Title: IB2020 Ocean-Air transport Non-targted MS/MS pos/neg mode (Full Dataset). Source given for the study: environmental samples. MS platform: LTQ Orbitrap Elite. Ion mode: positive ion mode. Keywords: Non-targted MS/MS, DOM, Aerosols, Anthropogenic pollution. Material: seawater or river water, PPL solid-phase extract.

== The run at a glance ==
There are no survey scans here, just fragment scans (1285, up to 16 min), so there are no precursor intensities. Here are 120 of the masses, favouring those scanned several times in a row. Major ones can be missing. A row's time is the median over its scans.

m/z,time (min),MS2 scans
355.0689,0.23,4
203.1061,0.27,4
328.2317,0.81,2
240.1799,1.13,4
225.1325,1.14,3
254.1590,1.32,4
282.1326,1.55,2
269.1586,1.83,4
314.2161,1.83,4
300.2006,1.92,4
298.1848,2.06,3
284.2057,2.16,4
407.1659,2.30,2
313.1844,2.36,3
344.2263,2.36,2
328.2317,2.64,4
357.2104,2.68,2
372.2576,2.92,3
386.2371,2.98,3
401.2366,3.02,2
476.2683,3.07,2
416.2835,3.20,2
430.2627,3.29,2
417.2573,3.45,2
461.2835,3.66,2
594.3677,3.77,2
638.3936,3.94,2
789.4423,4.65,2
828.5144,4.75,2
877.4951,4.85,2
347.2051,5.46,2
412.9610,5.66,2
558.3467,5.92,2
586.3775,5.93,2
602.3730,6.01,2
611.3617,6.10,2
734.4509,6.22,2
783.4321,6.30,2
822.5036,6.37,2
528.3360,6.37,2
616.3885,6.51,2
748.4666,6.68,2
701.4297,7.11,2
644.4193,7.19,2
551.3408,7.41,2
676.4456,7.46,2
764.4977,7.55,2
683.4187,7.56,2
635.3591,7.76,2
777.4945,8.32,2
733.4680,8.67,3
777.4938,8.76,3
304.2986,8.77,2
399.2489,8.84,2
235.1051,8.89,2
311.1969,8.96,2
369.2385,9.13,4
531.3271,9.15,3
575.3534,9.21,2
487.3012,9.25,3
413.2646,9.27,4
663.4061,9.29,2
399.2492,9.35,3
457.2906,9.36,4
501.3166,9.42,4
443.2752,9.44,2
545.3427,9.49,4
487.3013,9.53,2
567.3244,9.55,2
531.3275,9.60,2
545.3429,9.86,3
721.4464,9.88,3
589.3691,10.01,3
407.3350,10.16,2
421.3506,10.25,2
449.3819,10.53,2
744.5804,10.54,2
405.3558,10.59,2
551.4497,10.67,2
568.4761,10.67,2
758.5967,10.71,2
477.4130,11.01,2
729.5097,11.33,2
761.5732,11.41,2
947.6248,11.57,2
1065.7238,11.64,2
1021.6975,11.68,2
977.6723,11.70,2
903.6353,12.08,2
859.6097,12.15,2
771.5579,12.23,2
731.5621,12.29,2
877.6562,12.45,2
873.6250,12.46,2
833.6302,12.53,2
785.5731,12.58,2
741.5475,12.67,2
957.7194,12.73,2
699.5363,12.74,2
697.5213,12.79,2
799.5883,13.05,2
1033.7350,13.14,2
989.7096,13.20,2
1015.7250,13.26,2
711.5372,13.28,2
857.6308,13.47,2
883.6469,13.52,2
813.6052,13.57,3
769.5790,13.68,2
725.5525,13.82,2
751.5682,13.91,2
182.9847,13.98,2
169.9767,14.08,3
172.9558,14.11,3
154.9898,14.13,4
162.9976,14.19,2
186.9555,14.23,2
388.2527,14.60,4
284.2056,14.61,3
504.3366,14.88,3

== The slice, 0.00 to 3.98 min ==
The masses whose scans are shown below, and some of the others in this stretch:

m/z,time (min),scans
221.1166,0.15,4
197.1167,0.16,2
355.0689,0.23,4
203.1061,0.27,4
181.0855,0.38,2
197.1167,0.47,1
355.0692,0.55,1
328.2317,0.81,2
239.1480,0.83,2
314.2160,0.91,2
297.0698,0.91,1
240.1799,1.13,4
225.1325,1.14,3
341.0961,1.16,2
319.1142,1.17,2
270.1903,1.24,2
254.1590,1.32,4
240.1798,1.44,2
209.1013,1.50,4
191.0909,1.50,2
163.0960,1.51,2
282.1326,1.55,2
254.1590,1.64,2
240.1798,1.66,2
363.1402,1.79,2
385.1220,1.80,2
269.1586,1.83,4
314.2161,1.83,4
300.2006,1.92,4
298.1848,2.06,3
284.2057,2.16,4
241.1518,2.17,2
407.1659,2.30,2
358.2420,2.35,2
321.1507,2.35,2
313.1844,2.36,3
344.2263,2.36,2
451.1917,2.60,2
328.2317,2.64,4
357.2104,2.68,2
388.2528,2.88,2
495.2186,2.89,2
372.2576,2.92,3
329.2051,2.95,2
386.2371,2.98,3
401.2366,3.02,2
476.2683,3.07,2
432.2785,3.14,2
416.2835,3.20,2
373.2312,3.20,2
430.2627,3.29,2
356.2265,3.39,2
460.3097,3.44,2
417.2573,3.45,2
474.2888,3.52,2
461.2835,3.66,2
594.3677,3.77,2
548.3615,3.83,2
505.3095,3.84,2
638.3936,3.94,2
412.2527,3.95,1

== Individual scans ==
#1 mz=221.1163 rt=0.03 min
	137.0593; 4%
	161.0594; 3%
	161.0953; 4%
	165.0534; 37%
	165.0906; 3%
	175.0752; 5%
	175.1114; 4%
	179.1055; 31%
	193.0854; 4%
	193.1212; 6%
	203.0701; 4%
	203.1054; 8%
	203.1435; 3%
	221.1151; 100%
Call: C13H17O3+; most likely C13H16O3 as [M+H]+. No structure assigned. (p = 0.78).
Annotated peaks: 221.1151 = precursor; 203.1054 = C13H15O2+; 193.1212 = C12H17O2+; 193.0854 = C11H13O3+; 179.1055 = C11H15O2+; 165.0906 = C10H13O2+; 165.0534 = C9H9O3+; 161.0953 = C11H13O+; 161.0594 = C10H9O2+; 137.0593 = C8H9O2+

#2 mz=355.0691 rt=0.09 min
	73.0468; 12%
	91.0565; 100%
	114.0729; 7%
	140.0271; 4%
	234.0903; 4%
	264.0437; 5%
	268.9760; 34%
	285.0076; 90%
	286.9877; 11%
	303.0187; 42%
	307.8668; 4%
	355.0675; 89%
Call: Likely siloxane background ion. (p = 0.95)

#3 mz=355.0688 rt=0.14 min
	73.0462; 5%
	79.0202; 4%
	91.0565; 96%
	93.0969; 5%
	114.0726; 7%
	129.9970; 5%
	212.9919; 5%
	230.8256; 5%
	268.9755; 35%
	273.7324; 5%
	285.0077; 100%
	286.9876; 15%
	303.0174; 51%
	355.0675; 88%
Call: Likely siloxane background ion. A better scan would help confirm this. (p = 0.93)

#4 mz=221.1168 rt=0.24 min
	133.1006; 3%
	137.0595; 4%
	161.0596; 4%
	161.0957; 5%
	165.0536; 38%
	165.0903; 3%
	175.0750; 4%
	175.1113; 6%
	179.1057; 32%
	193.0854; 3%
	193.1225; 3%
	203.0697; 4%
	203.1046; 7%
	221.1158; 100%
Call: C13H17O3+; most likely C13H16O3 as [M+H]+. No structure assigned. A better scan would help confirm this. (p = 0.71).
Annotated peaks: 221.1158 = precursor; 203.1046 = C13H15O2+; 193.0854 = C11H13O3+; 179.1057 = C11H15O2+; 175.1113 = C12H15O+; 175.0750 = C11H11O2+; 165.0903 = C10H13O2+; 165.0536 = C9H9O3+; 161.0957 = C11H13O+; 137.0595 = C8H9O2+; 133.1006 = C10H13+

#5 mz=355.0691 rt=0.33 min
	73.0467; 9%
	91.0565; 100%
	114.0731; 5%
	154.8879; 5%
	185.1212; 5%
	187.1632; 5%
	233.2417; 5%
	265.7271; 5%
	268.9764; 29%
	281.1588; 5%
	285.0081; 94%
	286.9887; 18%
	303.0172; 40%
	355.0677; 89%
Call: Likely siloxane background ion. (p = 0.95)

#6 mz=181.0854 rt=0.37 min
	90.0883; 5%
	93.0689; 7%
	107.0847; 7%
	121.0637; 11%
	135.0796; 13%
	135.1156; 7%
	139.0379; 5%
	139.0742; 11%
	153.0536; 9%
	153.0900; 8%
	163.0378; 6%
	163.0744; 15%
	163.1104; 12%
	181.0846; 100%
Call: C10H13O3+; most likely C10H12O3 as [M+H]+. No structure assigned. (p = 0.81).
Annotated peaks: 181.0846 = precursor; 163.0744 = C10H11O2+; 153.0900 = C9H13O2+; 153.0536 = C8H9O3+; 139.0742 = C8H11O2+; 139.0379 = C7H7O3+; 135.0796 = C9H11O+; 121.0637 = C8H9O+; 107.0847 = C8H11+; 93.0689 = C7H9+

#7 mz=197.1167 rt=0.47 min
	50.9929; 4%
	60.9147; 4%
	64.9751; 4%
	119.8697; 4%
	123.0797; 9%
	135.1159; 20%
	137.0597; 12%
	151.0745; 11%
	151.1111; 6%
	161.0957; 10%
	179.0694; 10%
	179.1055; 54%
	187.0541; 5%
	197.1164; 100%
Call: [M+H]+ of C11H16O3; probably Loliolide, CC1(C)CC(O)CC2(C)OC(=O)C=C12 or a near isomer. (p = 0.79).
Chance of each structure for C11H16O3 [M+H]+: Loliolide, CC1(C)CC(O)CC2(C)OC(=O)C=C12 (0.44); other (0.56)
Annotated peaks: 197.1164 = precursor; 179.1055 = C11H15O2+; 161.0957 = C11H13O+; 151.1111 = C10H15O+; 151.0745 = C9H11O2+; 135.1159 = C10H15+; 123.0797 = C8H11O+

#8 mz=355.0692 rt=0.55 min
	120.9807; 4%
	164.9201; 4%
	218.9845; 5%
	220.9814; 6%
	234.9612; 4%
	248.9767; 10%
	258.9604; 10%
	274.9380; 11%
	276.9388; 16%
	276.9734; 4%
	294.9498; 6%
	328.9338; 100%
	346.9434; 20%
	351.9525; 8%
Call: Likely inorganic or metal-containing ion. (p = 0.80)

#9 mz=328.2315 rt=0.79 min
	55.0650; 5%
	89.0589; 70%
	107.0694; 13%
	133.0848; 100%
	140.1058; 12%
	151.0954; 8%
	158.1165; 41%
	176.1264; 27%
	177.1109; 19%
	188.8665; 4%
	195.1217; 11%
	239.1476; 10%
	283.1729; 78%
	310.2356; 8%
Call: Best ion formula, uncertain: C14H34NO7+. (p = 0.90).
Annotated peaks: 283.1729 = C12H27O7+; 239.1476 = C10H23O6+; 195.1217 = C8H19O5+; 177.1109 = C8H17O4+; 176.1264 = C8H18NO3+; 158.1165 = C8H16NO2+; 151.0954 = C6H15O4+; 107.0694 = C4H11O3+; 89.0589 = C4H9O2+

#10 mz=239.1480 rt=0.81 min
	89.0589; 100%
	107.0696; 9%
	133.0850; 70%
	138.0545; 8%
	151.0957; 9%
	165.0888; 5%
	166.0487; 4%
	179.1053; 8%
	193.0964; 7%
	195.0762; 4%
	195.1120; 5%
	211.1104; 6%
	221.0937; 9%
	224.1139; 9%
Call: C10H23O6+; most likely C10H22O6 as [M+H]+. No structure assigned. A better scan would help confirm this. (p = 0.88).
Chance of each structure for C10H22O6 [M+H]+: pentaethylene glycol, OCCOCCOCCOCCOCCO (0.39); other (0.61)
Annotated peaks: 151.0957 = C6H15O4+; 107.0696 = C4H11O3+; 89.0589 = C4H9O2+

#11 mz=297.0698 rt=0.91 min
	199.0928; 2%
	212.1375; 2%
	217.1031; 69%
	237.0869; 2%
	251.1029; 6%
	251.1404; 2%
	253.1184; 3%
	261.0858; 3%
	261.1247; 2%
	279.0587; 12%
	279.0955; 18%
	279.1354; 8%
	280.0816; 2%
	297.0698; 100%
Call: Precursor loses H2O to 279.0587, HPO3 to 217.1031. Ranked ion formulas (unconfirmed): C8H19NaO8P+, score 0.60. Top candidate: [M+Na]+ of C8H19O8P. Under C8H19NaO8P+: fragment formulas: 279.0587 C8H17NaO7P+, 217.1031 C8H18NaO5+.

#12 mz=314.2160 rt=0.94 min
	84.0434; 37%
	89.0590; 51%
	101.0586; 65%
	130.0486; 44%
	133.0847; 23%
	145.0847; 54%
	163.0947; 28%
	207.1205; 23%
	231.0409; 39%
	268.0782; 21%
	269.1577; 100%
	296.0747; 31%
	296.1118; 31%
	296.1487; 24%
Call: Best ion formula, uncertain: C13H32NO7+. (p = 0.81).
Annotated peaks: 269.1577 = C11H25O7+; 163.0947 = C7H15O4+; 145.0847 = C7H13O3+; 101.0586 = C5H9O2+; 89.0590 = C4H9O2+

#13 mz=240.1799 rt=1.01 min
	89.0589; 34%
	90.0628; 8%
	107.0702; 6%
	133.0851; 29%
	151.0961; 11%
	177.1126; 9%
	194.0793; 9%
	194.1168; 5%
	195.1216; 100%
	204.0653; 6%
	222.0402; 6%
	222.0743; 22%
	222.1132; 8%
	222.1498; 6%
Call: Likely 3,6,9,12-Tetraoxatetradecan-1-ol, CCOCCOCCOCCOCCO (C10H22O5, [M+NH4]+). (p = 0.72). Likely class: Organooxygen compounds. A better scan would help confirm this.
Chance of each structure for C10H22O5 [M+NH4]+: 3,6,9,12-Tetraoxatetradecan-1-ol, CCOCCOCCOCCOCCO (0.72); other (0.28)
Annotated peaks: 195.1216 = C8H19O5+; 151.0961 = C6H15O4+ (*OCCOCCOCCO); 107.0702 = C4H11O3+ (*OCCOCCO); 89.0589 = C4H9O2+

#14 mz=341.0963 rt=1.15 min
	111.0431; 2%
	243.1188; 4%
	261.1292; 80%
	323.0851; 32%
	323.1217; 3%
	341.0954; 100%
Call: Best ion formula, uncertain: C10H23NaO9P+. (p = 0.68).
Chance of each structure for C10H23O9P [M+Na]+: O=P(O)(O)OCCOCCOCCOCCOCCO (in silico) (0.10); other (0.90)
Annotated peaks: 341.0954 = precursor; 323.0851 = C10H21NaO8P+; 261.1292 = C10H22NaO6+; 243.1188 = C10H20NaO5+

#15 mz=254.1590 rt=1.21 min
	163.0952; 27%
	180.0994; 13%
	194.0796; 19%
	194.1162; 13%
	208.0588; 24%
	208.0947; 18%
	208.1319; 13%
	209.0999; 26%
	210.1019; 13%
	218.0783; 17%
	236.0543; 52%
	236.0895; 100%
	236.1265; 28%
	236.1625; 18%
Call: Precursor loses C2H7N to 209.0999, C3H9NO2 to 163.0952. Fragments with one fitting formula: 163.0952 C7H15O4+.

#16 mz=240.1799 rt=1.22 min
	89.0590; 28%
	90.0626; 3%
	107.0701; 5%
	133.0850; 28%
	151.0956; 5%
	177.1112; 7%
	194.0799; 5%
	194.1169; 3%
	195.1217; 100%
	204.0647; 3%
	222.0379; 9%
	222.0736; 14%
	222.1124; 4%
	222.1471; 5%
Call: C10H26NO5+; most likely C10H22O5 as [M+NH4]+. No structure assigned. A better scan would help confirm this. (p = 0.78).
Chance of each structure for C10H22O5 [M+NH4]+: 3,6,9,12-Tetraoxatetradecan-1-ol, CCOCCOCCOCCOCCO (0.35); other (0.65)
Annotated peaks: 195.1217 = C8H19O5+; 177.1112 = C8H17O4+; 151.0956 = C6H15O4+; 107.0701 = C4H11O3+; 89.0590 = C4H9O2+

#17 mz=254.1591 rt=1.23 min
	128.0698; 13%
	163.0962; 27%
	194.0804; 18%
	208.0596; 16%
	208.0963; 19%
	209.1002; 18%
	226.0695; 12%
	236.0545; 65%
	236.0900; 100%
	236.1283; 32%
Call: Best ion formula, uncertain: C11H20N5O2+. A better scan would help confirm this.

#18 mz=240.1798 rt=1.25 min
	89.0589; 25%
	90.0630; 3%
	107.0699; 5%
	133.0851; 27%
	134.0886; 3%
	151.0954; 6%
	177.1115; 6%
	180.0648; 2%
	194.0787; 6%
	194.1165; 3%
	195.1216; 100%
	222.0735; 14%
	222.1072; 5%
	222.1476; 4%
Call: C10H26NO5+; most likely C10H22O5 as [M+NH4]+. No structure assigned. A better scan would help confirm this. (p = 0.78).
Chance of each structure for C10H22O5 [M+NH4]+: 3,6,9,12-Tetraoxatetradecan-1-ol, CCOCCOCCOCCOCCO (0.35); other (0.65)
Annotated peaks: 195.1216 = C8H19O5+; 177.1115 = C8H17O4+; 151.0954 = C6H15O4+; 107.0699 = C4H11O3+; 89.0589 = C4H9O2+

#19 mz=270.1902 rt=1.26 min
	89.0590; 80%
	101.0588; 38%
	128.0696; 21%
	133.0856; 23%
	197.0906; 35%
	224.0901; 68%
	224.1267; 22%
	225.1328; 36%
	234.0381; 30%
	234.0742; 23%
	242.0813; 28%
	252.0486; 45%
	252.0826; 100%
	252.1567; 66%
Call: Precursor loses C2H7N to 225.1328.

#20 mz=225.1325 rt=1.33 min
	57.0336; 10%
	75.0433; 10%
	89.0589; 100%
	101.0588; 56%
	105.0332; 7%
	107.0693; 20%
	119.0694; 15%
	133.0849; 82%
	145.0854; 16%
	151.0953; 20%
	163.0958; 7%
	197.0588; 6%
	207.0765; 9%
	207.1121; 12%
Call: Ranked ion formulas (unconfirmed): C9H21O6+, score 0.76. Top candidate: [M+H]+ of C9H20O6. Under C9H21O6+: fragments: 163.0958 C7H15O4+, 151.0953 C6H15O4+, 145.0854 C7H13O3+, 119.0694 C5H11O3+, 107.0693 C4H11O3+, 105.0332 C7H5O+, 101.0588 C5H9O2+, 89.0589 C4H9O2+, 75.0433 C3H7O2+, 57.0336 C3H5O+.

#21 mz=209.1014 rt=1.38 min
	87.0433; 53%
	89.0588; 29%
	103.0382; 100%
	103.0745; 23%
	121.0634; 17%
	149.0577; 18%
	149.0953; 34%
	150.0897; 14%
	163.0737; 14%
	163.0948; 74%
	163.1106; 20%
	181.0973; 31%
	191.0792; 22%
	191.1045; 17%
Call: Precursor loses CH2O2 to 163.0948. Ranked ion formulas (unconfirmed): C8H17O6+, score 0.82. Top candidate: [M+H]+ of C8H16O6. Under C8H17O6+: fragments: 163.0948 C7H15O4+, 103.0745 C5H11O2+, 103.0382 C4H7O3+, 89.0588 C4H9O2+, 87.0433 C4H7O2+.

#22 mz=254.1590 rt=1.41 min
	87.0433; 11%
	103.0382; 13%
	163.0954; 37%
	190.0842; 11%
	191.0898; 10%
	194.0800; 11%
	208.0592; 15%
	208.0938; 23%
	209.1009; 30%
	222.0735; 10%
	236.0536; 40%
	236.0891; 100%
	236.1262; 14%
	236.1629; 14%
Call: The ion is C10H24NO6+. A better scan would help confirm this.

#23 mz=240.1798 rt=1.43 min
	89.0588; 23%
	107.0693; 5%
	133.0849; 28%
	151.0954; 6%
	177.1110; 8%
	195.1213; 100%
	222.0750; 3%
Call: Likely 3,6,9,12-Tetraoxatetradecan-1-ol, CCOCCOCCOCCOCCO (C10H22O5, [M+NH4]+). (p = 0.73).
Chance of each structure for C10H22O5 [M+NH4]+: 3,6,9,12-Tetraoxatetradecan-1-ol, CCOCCOCCOCCOCCO (0.73); other (0.27)
Annotated peaks: 195.1213 = C8H19O5+; 177.1110 = C8H17O4+; 151.0954 = C6H15O4+ (*OCCOCCOCCO); 107.0693 = C4H11O3+ (*OCCOCCO); 89.0588 = C4H9O2+

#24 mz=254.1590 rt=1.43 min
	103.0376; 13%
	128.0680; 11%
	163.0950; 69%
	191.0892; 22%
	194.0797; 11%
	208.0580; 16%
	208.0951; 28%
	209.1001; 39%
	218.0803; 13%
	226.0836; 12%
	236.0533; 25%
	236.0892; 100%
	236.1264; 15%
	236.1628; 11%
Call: The ion is C10H24NO6+. A better scan would help confirm this.

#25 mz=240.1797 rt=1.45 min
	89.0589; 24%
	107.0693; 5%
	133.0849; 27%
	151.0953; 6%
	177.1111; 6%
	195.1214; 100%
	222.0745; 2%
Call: Likely 3,6,9,12-Tetraoxatetradecan-1-ol, CCOCCOCCOCCOCCO (C10H22O5, [M+NH4]+). (p = 0.73).
Chance of each structure for C10H22O5 [M+NH4]+: 3,6,9,12-Tetraoxatetradecan-1-ol, CCOCCOCCOCCOCCO (0.73); other (0.27)
Annotated peaks: 195.1214 = C8H19O5+; 177.1111 = C8H17O4+; 151.0953 = C6H15O4+ (*OCCOCCOCCO); 107.0693 = C4H11O3+ (*OCCOCCO); 89.0589 = C4H9O2+

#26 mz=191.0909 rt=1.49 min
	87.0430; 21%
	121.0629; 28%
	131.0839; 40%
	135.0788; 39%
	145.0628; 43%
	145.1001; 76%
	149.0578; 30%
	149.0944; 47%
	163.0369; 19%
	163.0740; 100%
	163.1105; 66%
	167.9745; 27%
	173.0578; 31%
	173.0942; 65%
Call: The ion is C8H15O5+. This ion alone may not settle the call.

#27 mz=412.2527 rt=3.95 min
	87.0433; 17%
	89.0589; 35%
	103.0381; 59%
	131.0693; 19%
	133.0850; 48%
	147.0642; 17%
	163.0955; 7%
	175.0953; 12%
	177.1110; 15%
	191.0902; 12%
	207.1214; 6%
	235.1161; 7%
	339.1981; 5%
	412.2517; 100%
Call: Best ion formula, uncertain: C18H38NO9+. This ion alone may not settle the call. (p = 0.70).
Annotated peaks: 412.2517 = precursor; 339.1981 = C15H31O8+; 235.1161 = C10H19O6+; 207.1214 = C9H19O5+; 191.0902 = C8H15O5+; 177.1110 = C8H17O4+; 175.0953 = C8H15O4+; 163.0955 = C7H15O4+; 147.0642 = C6H11O4+; 131.0693 = C6H11O3+; 103.0381 = C4H7O3+; 89.0589 = C4H9O2+; 87.0433 = C4H7O2+

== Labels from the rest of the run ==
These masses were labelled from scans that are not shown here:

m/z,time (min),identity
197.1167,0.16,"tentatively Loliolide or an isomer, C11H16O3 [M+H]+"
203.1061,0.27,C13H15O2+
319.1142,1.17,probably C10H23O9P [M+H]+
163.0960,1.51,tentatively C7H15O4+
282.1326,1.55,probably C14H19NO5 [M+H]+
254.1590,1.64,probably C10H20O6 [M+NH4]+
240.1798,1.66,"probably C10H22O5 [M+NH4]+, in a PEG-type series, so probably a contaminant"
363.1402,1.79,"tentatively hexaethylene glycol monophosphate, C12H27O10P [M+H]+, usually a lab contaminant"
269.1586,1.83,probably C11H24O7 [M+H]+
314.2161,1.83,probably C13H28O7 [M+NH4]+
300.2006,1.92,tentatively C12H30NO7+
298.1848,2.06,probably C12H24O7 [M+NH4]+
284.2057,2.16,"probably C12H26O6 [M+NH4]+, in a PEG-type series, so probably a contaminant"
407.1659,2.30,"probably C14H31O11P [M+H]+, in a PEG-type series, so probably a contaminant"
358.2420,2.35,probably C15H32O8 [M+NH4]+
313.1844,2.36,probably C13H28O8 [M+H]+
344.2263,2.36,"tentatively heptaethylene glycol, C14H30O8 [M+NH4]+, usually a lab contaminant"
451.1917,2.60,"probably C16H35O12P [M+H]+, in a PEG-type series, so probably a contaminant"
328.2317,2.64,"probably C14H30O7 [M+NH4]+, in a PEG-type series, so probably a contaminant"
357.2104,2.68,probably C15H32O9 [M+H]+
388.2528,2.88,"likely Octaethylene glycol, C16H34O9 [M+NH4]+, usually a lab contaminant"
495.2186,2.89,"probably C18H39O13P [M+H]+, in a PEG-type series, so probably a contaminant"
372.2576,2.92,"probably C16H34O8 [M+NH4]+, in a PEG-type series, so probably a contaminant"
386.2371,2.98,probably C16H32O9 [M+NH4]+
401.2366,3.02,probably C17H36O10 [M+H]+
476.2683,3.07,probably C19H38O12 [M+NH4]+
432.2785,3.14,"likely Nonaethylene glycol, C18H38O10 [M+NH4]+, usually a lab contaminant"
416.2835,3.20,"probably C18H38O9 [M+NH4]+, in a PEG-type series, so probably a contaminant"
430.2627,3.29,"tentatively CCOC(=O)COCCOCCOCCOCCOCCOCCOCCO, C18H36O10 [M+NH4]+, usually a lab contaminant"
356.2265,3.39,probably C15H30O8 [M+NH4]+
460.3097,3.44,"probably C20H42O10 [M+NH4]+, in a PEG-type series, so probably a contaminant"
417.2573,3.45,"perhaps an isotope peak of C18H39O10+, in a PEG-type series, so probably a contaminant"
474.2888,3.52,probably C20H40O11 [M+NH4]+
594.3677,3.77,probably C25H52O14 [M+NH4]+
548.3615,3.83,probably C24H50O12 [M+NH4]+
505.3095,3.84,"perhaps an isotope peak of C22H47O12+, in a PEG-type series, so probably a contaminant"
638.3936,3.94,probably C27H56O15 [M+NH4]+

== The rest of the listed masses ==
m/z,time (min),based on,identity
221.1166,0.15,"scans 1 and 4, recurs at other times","probably C13H16O3 [M+H]+ (perhaps background, or a peak's tail)"
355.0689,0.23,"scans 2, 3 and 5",probably a siloxane background ion
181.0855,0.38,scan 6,probably C10H12O3 [M+H]+
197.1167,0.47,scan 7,"likely Loliolide or an isomer, C11H16O3 [M+H]+"
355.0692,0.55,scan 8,probably an inorganic or metal-containing ion
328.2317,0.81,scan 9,tentatively C14H34NO7+
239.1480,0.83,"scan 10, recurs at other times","probably C10H22O6 [M+H]+ (perhaps background, or a peak's tail)"
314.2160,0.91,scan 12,tentatively C13H32NO7+
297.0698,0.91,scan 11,not assigned
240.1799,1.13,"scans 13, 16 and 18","likely 3,6,9,12-Tetraoxatetradecan-1-ol, C10H22O5 [M+NH4]+, usually a lab contaminant"
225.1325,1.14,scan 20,not assigned
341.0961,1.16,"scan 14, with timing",probably [M+Na]+ of the molecule that gives 319.1142 (C10H23O9P)
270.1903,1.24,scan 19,not assigned
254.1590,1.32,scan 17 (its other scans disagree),tentatively C11H20N5O2+
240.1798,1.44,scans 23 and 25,"likely 3,6,9,12-Tetraoxatetradecan-1-ol, C10H22O5 [M+NH4]+, usually a lab contaminant"
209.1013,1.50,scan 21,not assigned
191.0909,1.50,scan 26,probably C8H15O5+
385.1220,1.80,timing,"probably [M+Na]+ of the molecule that gives 363.1402 (tentatively hexaethylene glycol monophosphate), usually a lab contaminant"
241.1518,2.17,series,"probably an ethoxylated polymer, one of a series with steps of C2H4O"
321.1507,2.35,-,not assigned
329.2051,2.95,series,"probably an ethoxylated polymer, one of a series with steps of C2H4O"
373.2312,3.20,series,"probably an ethoxylated polymer, one of a series with steps of C2H4O"
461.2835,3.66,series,"probably an ethoxylated polymer, one of a series with steps of C2H4O"
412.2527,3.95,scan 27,tentatively C18H38NO9+

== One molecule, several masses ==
- At 1.17 min, 2 masses probably come from one molecule, C10H23O9P: 319.1142 [M+H]+ and 341.0961 [M+Na]+.
- At 1.79 min, 2 masses probably come from one molecule, tentatively hexaethylene glycol monophosphate (C12H27O10P), usually a lab contaminant: 363.1402 [M+H]+ and 385.1220 [M+Na]+.